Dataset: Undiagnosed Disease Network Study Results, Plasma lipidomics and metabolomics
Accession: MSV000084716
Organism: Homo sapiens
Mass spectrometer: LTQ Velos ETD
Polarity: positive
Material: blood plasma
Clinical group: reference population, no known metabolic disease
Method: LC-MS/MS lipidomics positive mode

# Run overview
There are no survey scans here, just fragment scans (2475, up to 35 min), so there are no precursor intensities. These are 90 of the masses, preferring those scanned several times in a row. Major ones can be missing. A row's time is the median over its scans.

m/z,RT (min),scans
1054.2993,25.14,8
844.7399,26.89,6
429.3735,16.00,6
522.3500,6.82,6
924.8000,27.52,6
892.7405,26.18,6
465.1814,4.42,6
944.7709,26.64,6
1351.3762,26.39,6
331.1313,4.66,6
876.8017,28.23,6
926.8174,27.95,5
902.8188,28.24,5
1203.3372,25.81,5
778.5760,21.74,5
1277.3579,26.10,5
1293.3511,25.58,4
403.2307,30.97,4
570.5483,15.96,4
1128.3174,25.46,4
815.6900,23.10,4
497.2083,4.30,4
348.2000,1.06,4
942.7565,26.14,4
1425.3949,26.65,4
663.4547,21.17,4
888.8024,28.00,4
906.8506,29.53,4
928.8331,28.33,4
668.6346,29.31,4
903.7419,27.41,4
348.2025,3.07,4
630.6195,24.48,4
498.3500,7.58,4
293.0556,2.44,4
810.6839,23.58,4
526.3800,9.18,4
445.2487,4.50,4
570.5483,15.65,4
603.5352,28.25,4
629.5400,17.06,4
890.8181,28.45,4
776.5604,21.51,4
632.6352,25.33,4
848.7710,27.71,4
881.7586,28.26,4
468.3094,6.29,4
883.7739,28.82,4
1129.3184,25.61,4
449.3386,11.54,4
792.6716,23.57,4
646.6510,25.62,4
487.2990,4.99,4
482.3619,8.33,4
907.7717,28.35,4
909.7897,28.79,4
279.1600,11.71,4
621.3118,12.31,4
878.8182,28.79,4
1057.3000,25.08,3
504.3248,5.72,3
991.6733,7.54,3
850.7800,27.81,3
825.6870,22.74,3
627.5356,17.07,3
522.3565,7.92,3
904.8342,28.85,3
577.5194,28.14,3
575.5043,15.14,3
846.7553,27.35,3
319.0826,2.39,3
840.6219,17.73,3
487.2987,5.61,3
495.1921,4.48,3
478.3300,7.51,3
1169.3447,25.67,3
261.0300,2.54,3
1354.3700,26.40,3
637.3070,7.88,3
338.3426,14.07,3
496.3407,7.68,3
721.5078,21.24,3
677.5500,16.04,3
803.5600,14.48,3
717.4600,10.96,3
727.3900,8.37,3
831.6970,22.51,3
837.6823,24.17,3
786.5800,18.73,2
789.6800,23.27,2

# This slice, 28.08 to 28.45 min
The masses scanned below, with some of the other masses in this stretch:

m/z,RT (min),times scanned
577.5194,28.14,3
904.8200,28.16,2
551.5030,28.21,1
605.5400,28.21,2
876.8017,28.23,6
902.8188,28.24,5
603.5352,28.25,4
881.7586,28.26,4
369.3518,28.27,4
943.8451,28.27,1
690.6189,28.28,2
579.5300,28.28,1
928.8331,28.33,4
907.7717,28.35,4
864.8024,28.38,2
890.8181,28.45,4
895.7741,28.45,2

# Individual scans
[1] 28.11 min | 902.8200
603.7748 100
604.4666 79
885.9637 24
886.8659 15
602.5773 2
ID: Ion formula probably C57H108NO6+.

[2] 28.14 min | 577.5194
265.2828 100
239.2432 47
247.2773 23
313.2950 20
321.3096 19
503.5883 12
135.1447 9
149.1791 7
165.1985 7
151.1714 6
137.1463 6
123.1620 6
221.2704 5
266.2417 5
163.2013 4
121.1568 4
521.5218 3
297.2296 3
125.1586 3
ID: Ion formula C37H69O4+; adduct and structure open. This scan alone may not settle the call.

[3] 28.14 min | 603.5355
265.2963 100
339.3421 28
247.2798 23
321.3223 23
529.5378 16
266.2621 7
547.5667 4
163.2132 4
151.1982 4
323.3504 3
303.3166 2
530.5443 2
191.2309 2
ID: Ion formula C39H71O4+; adduct and structure open. This scan alone may not settle the call.

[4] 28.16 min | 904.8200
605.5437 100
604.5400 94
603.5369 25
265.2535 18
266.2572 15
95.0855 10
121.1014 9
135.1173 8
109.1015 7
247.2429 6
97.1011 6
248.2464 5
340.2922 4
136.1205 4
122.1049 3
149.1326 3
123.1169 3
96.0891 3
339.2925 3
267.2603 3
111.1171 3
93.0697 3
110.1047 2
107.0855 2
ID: Ion formula probably C56H107N2O6+. What was isolated is the M+1 isotope of that ion. Estimated probability 0.76.

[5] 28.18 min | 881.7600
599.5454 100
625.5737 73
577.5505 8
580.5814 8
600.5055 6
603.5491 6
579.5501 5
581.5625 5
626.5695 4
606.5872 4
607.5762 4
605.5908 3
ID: Ion formula C55H102NaO6+; adduct and structure open. This scan alone may not settle the call.

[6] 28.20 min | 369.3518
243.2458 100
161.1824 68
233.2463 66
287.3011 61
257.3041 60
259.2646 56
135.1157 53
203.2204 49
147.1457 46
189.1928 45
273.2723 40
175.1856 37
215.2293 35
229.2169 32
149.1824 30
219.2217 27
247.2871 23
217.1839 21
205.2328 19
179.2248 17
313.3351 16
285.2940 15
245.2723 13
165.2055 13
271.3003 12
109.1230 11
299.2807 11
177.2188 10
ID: Ion formula C27H45+; adduct and structure open. This scan alone may not settle the call. Some main peaks are unassigned, so the spectrum may be mixed.

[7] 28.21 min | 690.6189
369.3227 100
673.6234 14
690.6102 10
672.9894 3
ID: Ion formula probably C47H80NO2+. This scan alone may not settle the call. Some main peaks are unassigned, so the spectrum may be mixed.

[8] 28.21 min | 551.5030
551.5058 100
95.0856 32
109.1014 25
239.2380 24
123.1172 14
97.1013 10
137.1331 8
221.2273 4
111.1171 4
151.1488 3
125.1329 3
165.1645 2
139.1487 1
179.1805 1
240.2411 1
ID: Ion formula C35H67O4+; adduct and structure open. Estimated probability 1.00. Likely class: Glycerolipids.
Peak formulas, by exact mass: 551.5058 C35H67O4+ (precursor); 239.2380 C16H31O+; 221.2273 C16H29+; 165.1645 C12H21+; 151.1488 C11H19+; 137.1331 C10H17+; 125.1329 C9H17+; 123.1172 C9H15+; 111.1171 C8H15+; 109.1014 C8H13+; 97.1013 C7H13+; 95.0856 C7H11+

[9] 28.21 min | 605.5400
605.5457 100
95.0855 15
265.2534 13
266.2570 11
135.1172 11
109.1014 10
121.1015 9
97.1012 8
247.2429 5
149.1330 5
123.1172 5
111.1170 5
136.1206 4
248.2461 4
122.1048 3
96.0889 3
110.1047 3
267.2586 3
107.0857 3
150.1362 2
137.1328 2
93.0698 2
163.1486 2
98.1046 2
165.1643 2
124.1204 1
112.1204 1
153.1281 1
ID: By mass alone: 165.1643 C12H21+, 163.1486 C12H19+, 153.1281 C10H17O+, 149.1330 C11H17+, 137.1328 C10H17+, 135.1172 C10H15+, 123.1172 C9H15+, 121.1015 C9H13+, 111.1170 C8H15+, 109.1014 C8H13+, 107.0857 C8H11+, 97.1012 C7H13+, 95.0855 C7H11+, 93.0698 C7H9+.

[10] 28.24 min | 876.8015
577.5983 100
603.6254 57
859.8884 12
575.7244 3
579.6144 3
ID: Ion formula C55H106NO6+; adduct and structure open. This scan alone may not settle the call.

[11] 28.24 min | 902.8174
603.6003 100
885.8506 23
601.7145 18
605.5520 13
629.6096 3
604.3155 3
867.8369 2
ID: Ion formula probably C57H108NO6+.

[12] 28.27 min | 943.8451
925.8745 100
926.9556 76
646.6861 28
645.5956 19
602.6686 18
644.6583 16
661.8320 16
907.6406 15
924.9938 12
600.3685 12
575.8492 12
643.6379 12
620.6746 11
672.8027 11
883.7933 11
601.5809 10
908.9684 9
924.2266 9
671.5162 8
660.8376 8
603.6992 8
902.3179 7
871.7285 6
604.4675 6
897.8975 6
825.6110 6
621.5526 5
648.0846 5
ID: Ion formula probably C59H111N2O6+. This ion alone may not settle the call.

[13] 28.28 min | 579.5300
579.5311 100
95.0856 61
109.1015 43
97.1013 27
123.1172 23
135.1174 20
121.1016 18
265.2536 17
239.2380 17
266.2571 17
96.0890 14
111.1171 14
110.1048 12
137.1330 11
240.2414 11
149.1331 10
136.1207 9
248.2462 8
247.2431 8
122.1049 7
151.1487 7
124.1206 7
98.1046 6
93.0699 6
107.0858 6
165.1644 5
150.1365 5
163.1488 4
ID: By mass alone: 165.1644 C12H21+, 163.1488 C12H19+, 151.1487 C11H19+, 149.1331 C11H17+, 137.1330 C10H17+, 135.1174 C10H15+, 123.1172 C9H15+, 121.1016 C9H13+, 111.1171 C8H15+, 109.1015 C8H13+, 107.0858 C8H11+, 97.1013 C7H13+, 95.0856 C7H11+, 93.0699 C7H9+.

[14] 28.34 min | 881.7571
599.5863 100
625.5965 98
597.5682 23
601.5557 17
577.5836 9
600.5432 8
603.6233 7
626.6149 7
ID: Ion formula C55H102NaO6+; adduct and structure open. This scan alone may not settle the call.

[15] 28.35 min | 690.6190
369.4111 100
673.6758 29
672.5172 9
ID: A weak lead: CE 20:4, C47H76O2, [M+NH4]+. This scan alone may not settle the call. Estimated probability 0.52.
Peak formulas, by exact mass: 369.4111 C25H53O+

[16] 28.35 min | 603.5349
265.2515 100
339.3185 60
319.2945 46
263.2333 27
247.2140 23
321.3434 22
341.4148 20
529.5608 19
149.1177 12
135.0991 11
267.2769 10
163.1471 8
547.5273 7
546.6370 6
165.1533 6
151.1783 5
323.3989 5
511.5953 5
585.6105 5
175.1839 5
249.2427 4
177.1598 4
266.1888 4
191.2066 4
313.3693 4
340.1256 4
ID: Ion formula probably C39H71O4+.

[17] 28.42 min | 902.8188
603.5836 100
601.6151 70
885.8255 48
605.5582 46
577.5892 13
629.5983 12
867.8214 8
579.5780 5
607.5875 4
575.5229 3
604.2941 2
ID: Ion formula C57H108NO6+; adduct and structure open. This scan alone may not settle the call.

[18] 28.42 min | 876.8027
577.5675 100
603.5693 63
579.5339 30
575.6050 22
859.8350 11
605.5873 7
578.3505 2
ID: Ion formula probably C55H106NO6+.

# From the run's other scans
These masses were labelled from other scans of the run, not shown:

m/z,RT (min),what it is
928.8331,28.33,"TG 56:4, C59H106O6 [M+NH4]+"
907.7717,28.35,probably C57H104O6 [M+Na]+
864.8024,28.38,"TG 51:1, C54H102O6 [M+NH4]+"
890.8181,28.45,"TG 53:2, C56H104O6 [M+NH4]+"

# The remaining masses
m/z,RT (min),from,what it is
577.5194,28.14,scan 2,probably C37H69O4+
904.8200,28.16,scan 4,perhaps an isotope peak of C56H107N2O6+
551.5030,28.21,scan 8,C35H67O4+
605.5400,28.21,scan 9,unassigned
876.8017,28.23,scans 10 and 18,probably C55H106NO6+
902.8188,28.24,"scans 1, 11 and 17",tentatively C57H108NO6+
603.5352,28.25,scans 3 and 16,probably C39H71O4+
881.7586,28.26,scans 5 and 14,probably C55H102NaO6+
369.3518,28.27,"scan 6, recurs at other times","probably C27H45+ (the spectrum may be mixed) (perhaps background, or a peak's tail)"
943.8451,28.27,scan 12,tentatively C59H111N2O6+
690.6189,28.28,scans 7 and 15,"tentatively CE 20:4, C47H76O2 [M+NH4]+"
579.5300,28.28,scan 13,unassigned
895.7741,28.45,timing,probably [M+Na]+ of the molecule that gives 890.8181 (TG 53:2)

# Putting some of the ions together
- At 28.45 min, 2 masses probably come from one molecule, TG 53:2 (C56H104O6): 890.8181 [M+NH4]+ and 895.7741 [M+Na]+.